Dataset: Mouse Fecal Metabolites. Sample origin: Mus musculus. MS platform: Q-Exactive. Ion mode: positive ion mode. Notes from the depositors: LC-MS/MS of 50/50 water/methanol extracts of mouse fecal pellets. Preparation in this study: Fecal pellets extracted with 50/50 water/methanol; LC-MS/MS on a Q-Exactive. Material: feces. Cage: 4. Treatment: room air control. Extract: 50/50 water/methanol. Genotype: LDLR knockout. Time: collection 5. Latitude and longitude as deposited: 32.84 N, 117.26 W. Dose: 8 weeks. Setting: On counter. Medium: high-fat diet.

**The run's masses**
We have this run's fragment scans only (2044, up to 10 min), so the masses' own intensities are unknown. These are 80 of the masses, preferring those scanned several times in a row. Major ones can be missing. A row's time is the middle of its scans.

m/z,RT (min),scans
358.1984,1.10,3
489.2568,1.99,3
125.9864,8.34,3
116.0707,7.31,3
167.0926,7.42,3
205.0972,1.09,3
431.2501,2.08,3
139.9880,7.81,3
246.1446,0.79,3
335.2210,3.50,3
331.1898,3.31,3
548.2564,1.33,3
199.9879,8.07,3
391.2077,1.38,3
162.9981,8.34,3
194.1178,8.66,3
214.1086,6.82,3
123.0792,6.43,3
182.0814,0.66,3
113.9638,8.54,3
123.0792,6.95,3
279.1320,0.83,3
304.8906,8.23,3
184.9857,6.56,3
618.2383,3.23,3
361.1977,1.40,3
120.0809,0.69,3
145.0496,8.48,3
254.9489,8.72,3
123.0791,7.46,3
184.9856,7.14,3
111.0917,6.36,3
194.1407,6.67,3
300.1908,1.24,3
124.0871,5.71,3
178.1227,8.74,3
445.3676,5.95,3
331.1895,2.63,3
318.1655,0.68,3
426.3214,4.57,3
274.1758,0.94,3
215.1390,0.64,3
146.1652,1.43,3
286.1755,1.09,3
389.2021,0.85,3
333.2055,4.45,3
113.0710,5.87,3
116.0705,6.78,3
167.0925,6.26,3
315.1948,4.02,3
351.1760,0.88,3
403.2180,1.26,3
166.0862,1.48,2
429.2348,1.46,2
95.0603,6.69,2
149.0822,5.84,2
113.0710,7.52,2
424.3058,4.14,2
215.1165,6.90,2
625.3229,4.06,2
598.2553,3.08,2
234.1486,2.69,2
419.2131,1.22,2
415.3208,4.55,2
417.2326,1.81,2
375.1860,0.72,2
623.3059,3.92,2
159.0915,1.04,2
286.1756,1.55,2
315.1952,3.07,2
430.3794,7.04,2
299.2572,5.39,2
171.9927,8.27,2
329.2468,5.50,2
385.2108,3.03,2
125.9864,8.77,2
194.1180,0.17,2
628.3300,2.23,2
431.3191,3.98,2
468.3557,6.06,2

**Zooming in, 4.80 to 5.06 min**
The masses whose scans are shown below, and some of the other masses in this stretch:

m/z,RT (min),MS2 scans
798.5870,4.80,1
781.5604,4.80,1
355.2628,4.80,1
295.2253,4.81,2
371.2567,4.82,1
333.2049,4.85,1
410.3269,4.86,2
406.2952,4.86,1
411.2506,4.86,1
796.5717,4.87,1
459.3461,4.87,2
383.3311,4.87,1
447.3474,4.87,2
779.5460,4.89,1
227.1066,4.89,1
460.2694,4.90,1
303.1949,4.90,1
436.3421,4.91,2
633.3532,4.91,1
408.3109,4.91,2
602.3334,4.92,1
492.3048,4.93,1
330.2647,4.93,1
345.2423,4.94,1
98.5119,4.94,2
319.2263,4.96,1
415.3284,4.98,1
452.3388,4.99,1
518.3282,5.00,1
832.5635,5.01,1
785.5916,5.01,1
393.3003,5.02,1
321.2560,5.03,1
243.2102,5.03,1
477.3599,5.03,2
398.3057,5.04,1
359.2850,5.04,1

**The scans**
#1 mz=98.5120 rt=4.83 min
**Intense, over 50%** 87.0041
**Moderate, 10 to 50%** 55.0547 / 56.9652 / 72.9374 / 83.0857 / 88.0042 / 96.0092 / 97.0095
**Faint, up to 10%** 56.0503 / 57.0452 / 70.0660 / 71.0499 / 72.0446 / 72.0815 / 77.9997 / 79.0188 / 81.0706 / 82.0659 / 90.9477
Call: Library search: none. Formula: undetermined.

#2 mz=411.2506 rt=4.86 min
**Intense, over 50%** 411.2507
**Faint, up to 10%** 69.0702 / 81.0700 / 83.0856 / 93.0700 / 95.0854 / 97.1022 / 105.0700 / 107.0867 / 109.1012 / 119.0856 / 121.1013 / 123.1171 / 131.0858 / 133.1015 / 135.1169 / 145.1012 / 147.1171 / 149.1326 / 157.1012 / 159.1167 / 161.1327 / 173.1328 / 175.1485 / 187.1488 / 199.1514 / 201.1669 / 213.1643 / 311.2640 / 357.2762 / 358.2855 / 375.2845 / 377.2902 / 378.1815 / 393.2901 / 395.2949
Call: Likely formula C24H36O4 ([M+Na]+, ion C24H36NaO4+). Confidence 0.75.
Annotated peaks:
69.0702 C5H9+
81.0700 C6H9+
83.0856 C6H11+
93.0700 C7H9+
95.0854 C7H11+
97.1022 C7H13+
105.0700 C8H9+
107.0867 C8H11+
109.1012 C8H13+
119.0856 C9H11+
121.1013 C9H13+
123.1171 C9H15+
131.0858 C10H11+
133.1015 C10H13+
135.1169 C10H15+
145.1012 C11H13+
147.1171 C11H15+
149.1326 C11H17+
157.1012 C12H13+
159.1167 C12H15+
161.1327 C12H17+
173.1328 C13H17+
175.1485 C13H19+
187.1488 C14H19+
213.1643 C16H21+
411.2507 C24H36NaO4+ (precursor)

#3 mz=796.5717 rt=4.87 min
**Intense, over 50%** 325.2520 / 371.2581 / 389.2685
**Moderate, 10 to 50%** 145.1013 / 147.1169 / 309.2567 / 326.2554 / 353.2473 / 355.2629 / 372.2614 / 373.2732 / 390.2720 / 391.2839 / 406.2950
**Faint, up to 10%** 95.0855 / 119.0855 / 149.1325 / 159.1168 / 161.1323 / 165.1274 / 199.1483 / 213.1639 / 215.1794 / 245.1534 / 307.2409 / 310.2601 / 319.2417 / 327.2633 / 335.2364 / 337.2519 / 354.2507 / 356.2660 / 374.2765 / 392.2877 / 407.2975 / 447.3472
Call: Ion formula probably C48H78NO8+. Confidence 0.61.
Annotated peaks:
145.1013 C11H13+
147.1169 C11H15+
307.2409 C23H31+
309.2567 C23H33+
325.2520 C23H33O+
335.2364 C24H31O+
337.2519 C24H33O+
353.2473 C24H33O2+
355.2629 C24H35O2+
371.2581 C24H35O3+
373.2732 C24H37O3+
389.2685 C24H37O4+
391.2839 C24H39O4+
406.2950 C24H40NO4+
Candidates for C48H74O8 [M+NH4]+, with the chance of each:
CC(CCC(=O)O)C1CCC2C3CCC4CC(OC(=O)CCC(C)C5CCC6C7C(O)CC8CC(O)CCC8(C)C7CC(=O)C56C)CCC4(C)C3CC(=O)C12C (in silico) 13%
none of these 87%

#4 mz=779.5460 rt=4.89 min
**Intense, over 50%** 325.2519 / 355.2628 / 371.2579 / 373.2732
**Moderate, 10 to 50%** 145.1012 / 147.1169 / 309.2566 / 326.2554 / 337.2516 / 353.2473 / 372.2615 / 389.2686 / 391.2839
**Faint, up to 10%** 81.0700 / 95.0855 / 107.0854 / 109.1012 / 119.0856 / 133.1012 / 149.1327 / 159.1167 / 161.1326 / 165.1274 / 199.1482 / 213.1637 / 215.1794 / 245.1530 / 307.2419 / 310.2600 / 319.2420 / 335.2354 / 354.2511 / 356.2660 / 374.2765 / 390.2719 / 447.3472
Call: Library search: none. Formula: undetermined. By mass alone: 161.1326 C12H17+, 159.1167 C12H15+, 149.1327 C11H17+, 147.1169 C11H15+, 145.1012 C11H13+, 119.0856 C9H11+, 109.1012 C8H13+, 107.0854 C8H11+, 95.0855 C7H11+, 81.0700 C6H9+.

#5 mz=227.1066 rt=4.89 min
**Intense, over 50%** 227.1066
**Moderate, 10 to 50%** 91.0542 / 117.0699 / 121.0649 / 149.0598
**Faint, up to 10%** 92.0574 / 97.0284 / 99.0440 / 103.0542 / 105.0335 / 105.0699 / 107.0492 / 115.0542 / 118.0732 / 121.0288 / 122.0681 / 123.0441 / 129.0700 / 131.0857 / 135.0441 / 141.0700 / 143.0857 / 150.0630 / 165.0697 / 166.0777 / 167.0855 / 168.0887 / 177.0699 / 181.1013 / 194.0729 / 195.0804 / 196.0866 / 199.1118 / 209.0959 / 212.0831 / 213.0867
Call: [M+H]+ of C15H14O2; best candidate, uncertain: Pinosylvin methyl ether, COc1cc(O)cc(C=Cc2ccccc2)c1. Confidence 0.65.
Annotated peaks:
91.0542 C7H7+
97.0284 C5H5O2+
99.0440 C5H7O2+
103.0542 C8H7+
105.0699 C8H9+
107.0492 C7H7O+
115.0542 C9H7+
117.0699 C9H9+
121.0649 C8H9O+
123.0441 C7H7O2+
129.0700 C10H9+
131.0857 C10H11+
135.0441 C8H7O2+
141.0700 C11H9+
143.0857 C11H11+
149.0598 C9H9O2+
165.0697 C13H9+
167.0855 C13H11+
177.0699 C14H9+
181.1013 C14H13+
194.0729 C14H10O+•
195.0804 C14H11O+
199.1118 C14H15O+
209.0959 C15H13O+
212.0831 C14H12O2+•
227.1066 C15H15O2+ (precursor)
Candidates for C15H14O2 [M+H]+, with the chance of each:
Pinosylvin methyl ether, COc1cc(O)cc(C=Cc2ccccc2)c1 65%
C=C1C(OC)=CC(=O)C1C=Cc1ccccc1 4%
5-methoxy-2-[(E)-2-phenylethenyl]phenol, COc1ccc(C=Cc2ccccc2)c(O)c1 3%
none of these 28%

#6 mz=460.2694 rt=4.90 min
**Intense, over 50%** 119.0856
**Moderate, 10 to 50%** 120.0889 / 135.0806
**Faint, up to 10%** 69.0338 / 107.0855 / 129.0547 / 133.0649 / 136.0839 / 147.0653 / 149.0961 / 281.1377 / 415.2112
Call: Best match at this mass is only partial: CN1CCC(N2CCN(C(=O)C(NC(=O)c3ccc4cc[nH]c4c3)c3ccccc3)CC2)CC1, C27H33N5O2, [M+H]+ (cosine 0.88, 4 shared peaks). Formula: undetermined. By mass alone: 119.0856 C9H11+, 107.0855 C8H11+.

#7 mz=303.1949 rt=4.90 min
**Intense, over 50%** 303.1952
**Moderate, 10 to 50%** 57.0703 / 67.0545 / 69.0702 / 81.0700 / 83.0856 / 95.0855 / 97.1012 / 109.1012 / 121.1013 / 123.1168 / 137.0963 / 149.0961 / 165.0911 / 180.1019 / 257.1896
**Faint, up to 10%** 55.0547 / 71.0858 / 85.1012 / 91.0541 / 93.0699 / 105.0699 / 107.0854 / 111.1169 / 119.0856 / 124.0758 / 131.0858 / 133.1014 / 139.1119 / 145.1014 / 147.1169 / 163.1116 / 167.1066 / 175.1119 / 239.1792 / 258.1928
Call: Likely formula C19H26O3 ([M+H]+, ion C19H27O3+). Confidence 0.72.
Annotated peaks:
55.0547 C4H7+
57.0703 C4H9+
67.0545 C5H7+
69.0702 C5H9+
71.0858 C5H11+
81.0700 C6H9+
83.0856 C6H11+
85.1012 C6H13+
91.0541 C7H7+
93.0699 C7H9+
95.0855 C7H11+
97.1012 C7H13+
105.0699 C8H9+
107.0854 C8H11+
109.1012 C8H13+
111.1169 C8H15+
119.0856 C9H11+
121.1013 C9H13+
123.1168 C9H15+
131.0858 C10H11+
133.1014 C10H13+
137.0963 C9H13O+
139.1119 C9H15O+
145.1014 C11H13+
147.1169 C11H15+
149.0961 C10H13O+
163.1116 C11H15O+
165.0911 C10H13O2+
167.1066 C10H15O2+
175.1119 C12H15O+
239.1792 C18H23+
257.1896 C18H25O+
303.1952 C19H27O3+ (precursor)

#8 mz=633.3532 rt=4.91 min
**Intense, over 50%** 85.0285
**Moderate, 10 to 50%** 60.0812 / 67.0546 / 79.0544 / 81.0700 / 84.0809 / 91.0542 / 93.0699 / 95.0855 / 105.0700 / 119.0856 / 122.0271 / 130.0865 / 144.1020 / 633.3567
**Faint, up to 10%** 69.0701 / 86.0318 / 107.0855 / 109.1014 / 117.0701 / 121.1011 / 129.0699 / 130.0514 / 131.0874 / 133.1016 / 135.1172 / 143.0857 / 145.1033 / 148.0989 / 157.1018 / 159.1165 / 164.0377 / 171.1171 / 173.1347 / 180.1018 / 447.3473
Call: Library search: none. Formula: undetermined. By mass alone: 159.1165 C12H15+, 133.1016 C10H13+, 129.0699 C10H9+, 121.1011 C9H13+, 119.0856 C9H11+, 117.0701 C9H9+, 107.0855 C8H11+, 105.0700 C8H9+, 95.0855 C7H11+, 93.0699 C7H9+, 91.0542 C7H7+, 85.0285 C4H5O2+, 84.0809 C5H10N+, 81.0700 C6H9+, 79.0544 C6H7+, 69.0701 C5H9+, 67.0546 C5H7+, 60.0812 C3H10N+. Possible markers: 85.0285 (the acylcarnitine marker).

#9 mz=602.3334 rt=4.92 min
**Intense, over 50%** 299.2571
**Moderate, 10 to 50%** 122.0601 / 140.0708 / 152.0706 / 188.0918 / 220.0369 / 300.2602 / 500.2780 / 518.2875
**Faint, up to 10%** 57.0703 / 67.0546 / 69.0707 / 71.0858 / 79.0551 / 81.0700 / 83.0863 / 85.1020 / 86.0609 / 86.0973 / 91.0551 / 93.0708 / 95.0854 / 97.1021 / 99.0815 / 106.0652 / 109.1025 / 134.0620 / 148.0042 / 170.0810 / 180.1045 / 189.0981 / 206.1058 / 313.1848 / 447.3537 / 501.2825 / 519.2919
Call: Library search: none. Formula: undetermined. By mass alone: 109.1025 C8H13+, 106.0652 C7H8N+, 95.0854 C7H11+, 81.0700 C6H9+, 71.0858 C5H11+, 69.0707 C5H9+, 67.0546 C5H7+, 57.0703 C4H9+.

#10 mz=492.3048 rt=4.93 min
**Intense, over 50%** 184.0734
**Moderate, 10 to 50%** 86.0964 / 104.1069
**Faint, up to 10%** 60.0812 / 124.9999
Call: Tentatively the lipid LPC 16:2 (C24H46NO7P, [M+H]+). Confidence 0.66.
Annotated peaks:
86.0964 C5H12N+
104.1069 C5H14NO+
124.9999 C2H6O4P+
184.0734 C5H15NO4P+

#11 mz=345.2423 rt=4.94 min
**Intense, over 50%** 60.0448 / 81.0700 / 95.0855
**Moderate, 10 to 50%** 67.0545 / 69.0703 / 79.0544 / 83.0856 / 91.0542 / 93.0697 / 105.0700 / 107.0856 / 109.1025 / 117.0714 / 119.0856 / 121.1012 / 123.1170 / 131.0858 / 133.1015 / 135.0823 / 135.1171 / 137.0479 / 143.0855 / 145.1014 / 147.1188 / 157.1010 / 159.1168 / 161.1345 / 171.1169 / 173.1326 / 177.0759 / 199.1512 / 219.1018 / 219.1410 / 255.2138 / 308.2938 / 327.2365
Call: Ion formula probably C20H34NaO3+. Confidence 0.72.
Annotated peaks:
67.0545 C5H7+
69.0703 C5H9+
79.0544 C6H7+
81.0700 C6H9+
83.0856 C6H11+
91.0542 C7H7+
93.0697 C7H9+
95.0855 C7H11+
105.0700 C8H9+
107.0856 C8H11+
119.0856 C9H11+
121.1012 C9H13+
123.1170 C9H15+
131.0858 C10H11+
133.1015 C10H13+
135.1171 C10H15+
143.0855 C11H11+
145.1014 C11H13+
157.1010 C12H13+
159.1168 C12H15+
171.1169 C13H15+
173.1326 C13H17+

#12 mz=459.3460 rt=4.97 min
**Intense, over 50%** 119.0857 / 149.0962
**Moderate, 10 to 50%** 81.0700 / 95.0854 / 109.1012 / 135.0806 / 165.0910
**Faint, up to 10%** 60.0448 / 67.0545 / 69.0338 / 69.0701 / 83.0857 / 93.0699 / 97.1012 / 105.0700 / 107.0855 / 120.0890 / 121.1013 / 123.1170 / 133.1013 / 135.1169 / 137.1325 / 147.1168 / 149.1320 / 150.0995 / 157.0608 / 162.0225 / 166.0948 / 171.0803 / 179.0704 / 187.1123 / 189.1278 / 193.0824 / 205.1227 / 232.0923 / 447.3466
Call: Ion formula probably C29H47O4+. Confidence 0.89.
Annotated peaks:
67.0545 C5H7+
69.0701 C5H9+
81.0700 C6H9+
93.0699 C7H9+
95.0854 C7H11+
107.0855 C8H11+
109.1012 C8H13+
119.0857 C9H11+
121.1013 C9H13+
123.1170 C9H15+
133.1013 C10H13+
135.0806 C9H11O+
135.1169 C10H15+
149.0962 C10H13O+
149.1320 C11H17+
165.0910 C10H13O2+
171.0803 C12H11O+
179.0704 C10H11O3+
189.1278 C13H17O+
205.1227 C13H17O2+

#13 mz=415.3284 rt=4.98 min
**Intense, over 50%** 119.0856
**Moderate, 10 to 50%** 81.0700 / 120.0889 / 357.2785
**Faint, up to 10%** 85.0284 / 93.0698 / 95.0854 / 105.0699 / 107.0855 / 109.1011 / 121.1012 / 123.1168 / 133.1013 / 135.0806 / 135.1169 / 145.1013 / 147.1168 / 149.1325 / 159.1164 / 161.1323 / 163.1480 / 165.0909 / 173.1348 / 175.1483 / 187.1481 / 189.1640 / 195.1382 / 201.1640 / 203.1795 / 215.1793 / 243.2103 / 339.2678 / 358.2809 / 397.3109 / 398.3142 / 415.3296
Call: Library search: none. Formula candidates: C26H43N2O2+ 0.14. By mass alone: 161.1323 C12H17+, 159.1164 C12H15+, 149.1325 C11H17+, 147.1168 C11H15+, 145.1013 C11H13+, 135.1169 C10H15+, 133.1013 C10H13+, 121.1012 C9H13+, 119.0856 C9H11+, 109.1011 C8H13+, 107.0855 C8H11+, 95.0854 C7H11+, 93.0698 C7H9+, 85.0284 C4H5O2+, 81.0700 C6H9+.

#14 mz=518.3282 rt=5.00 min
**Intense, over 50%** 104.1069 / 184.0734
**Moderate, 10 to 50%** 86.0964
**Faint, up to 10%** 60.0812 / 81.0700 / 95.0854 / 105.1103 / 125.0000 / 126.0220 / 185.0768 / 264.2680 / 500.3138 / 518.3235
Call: Likely formula C26H48NO7P ([M+H]+, ion C26H49NO7P+). Confidence 0.89. Likely class: Glycerophospholipids.
Annotated peaks:
60.0812 C3H10N+
86.0964 C5H12N+
104.1069 C5H14NO+
125.0000 C2H6O4P+
184.0734 C5H15NO4P+
264.2680 C18H34N+
500.3138 C26H47NO6P+
518.3235 C26H49NO7P+ (precursor)

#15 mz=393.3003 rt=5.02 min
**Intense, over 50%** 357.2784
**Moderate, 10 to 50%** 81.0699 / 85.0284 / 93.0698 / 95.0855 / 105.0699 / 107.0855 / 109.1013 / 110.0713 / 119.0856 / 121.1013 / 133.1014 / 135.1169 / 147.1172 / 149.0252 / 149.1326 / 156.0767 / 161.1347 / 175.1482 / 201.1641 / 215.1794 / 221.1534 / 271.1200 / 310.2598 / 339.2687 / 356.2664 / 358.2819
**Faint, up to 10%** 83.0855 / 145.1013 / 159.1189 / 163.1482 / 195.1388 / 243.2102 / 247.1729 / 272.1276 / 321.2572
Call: Likely formula C24H40O4 ([M+H]+, ion C24H41O4+). Confidence 0.92.
Annotated peaks:
81.0699 C6H9+
83.0855 C6H11+
85.0284 C4H5O2+
93.0698 C7H9+
95.0855 C7H11+
105.0699 C8H9+
107.0855 C8H11+
109.1013 C8H13+
119.0856 C9H11+
121.1013 C9H13+
133.1014 C10H13+
135.1169 C10H15+
145.1013 C11H13+
147.1172 C11H15+
149.1326 C11H17+
163.1482 C12H19+
175.1482 C13H19+
195.1388 C12H19O2+
201.1641 C15H21+
215.1794 C16H23+
221.1534 C14H21O2+
243.2102 C18H27+
321.2572 C24H33+
339.2687 C24H35O+
357.2784 C24H37O2+
Candidates, with the chance of each:
Hyodeoxycholic acid, CC(CCC(=O)O)C1CCC2C3CC(O)C4CC(O)CCC4(C)C3CCC12C as [M+H]+ 7%
1beta,3alpha-Dihydroxy-5beta-cholan-24-oic Acid, CC(CCC(=O)O)C1CCC2C3CCC4CC(O)CC(O)C4(C)C3CCC12C as [M+H]+ 6%
Deoxycholic acid, CC(CCC(=O)O)C1CCC2C3CCC4CC(O)CCC4(C)C3CC(O)C12C as [M+H]+ 6%
CC(CCC(=O)O)C1CCC(C)C2C(O)CC3CC(O)CCC3(C)C2CC(O)C1 as [M+H-H2O]+ 6%
CC(CCC(=O)O)C1CCC2C3CCC4CC(O)CCC4(C)C3C(O)CC12C as [M+H]+ 5%
none of these 70%

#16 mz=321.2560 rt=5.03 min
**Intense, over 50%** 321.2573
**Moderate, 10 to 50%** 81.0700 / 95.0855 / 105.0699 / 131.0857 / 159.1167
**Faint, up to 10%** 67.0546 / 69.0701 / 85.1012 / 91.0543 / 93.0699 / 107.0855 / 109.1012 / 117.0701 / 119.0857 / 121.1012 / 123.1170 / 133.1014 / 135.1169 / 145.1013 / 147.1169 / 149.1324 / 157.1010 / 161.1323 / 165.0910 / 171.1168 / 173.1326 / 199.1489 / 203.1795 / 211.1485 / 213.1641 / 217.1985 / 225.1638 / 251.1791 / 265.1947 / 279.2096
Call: Ion formula probably C24H33+. This spectrum alone may not be enough to confirm it. Confidence 0.62.
Annotated peaks:
67.0546 C5H7+
69.0701 C5H9+
81.0700 C6H9+
85.1012 C6H13+
91.0543 C7H7+
93.0699 C7H9+
95.0855 C7H11+
105.0699 C8H9+
107.0855 C8H11+
109.1012 C8H13+
117.0701 C9H9+
119.0857 C9H11+
121.1012 C9H13+
123.1170 C9H15+
131.0857 C10H11+
133.1014 C10H13+
135.1169 C10H15+
145.1013 C11H13+
147.1169 C11H15+
149.1324 C11H17+
157.1010 C12H13+
159.1167 C12H15+
161.1323 C12H17+
171.1168 C13H15+
173.1326 C13H17+
199.1489 C15H19+
203.1795 C15H23+
211.1485 C16H19+
213.1641 C16H21+
225.1638 C17H21+
251.1791 C19H23+
265.1947 C20H25+
279.2096 C21H27+
321.2573 C24H33+ (precursor)
Candidates for C24H36O2 [M+H-2H2O]+, with the chance of each:
CC12CCC(O)CC1=CC(O)C1C2CCC2(C)C(C3=CCCC3)CCC12 20%
CC#CC(C)(O)C1CCC2C3CC=C4CC(O)CCC4(C)C3CCC21C 4%
CC12CCC(C3=CCCC3)CC1=CC(O)C1C2CCC2(C)C(O)CCC12 4%
none of these 72%

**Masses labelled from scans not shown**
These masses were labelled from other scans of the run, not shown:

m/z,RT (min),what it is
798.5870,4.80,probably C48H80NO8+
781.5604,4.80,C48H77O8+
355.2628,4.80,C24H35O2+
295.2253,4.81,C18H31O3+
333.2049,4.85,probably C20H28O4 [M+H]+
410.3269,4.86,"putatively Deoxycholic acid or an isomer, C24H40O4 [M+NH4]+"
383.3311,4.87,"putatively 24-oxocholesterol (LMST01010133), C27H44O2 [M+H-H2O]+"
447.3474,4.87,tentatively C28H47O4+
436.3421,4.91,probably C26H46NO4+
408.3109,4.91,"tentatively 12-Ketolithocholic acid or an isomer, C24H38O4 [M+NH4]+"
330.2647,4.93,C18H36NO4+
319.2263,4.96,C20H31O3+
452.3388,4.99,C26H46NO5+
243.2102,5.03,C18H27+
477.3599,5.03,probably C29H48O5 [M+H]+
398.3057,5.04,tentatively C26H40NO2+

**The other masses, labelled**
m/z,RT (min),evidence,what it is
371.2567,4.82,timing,probably [M+H-H2O]+ of the molecule that gives 411.2506 (C24H36O4)
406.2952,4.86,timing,probably [M+NH4]+ of the molecule that gives 411.2506 (C24H36O4)
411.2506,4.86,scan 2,probably C24H36O4 [M+Na]+
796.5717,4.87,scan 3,tentatively C48H78NO8+
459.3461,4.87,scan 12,tentatively C29H47O4+
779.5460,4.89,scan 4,unlabelled
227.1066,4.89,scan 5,"tentatively Pinosylvin methyl ether, C15H14O2 [M+H]+"
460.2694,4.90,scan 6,unlabelled
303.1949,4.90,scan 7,probably C19H26O3 [M+H]+
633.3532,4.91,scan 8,unlabelled
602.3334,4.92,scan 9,unlabelled
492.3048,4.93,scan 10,"tentatively LPC 16:2, C24H46NO7P [M+H]+"
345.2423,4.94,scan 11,tentatively C20H34NaO3+
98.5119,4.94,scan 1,unlabelled
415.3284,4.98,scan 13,unlabelled
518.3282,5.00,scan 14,probably C26H48NO7P [M+H]+
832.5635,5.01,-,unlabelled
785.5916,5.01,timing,probably [2M+H]+ of the molecule that gives 393.3003 (C24H40O4)
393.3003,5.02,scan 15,probably C24H40O4 [M+H]+
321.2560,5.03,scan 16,tentatively C24H33+
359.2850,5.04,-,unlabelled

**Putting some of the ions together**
- At 4.86 min, 3 masses probably come from one molecule, C24H36O4: 411.2506 [M+Na]+, 406.2952 [M+NH4]+ and 371.2567 [M+H-H2O]+.
- At 5.02 min, 2 masses probably come from one molecule, C24H40O4: 393.3003 [M+H]+ and 785.5916 [2M+H]+.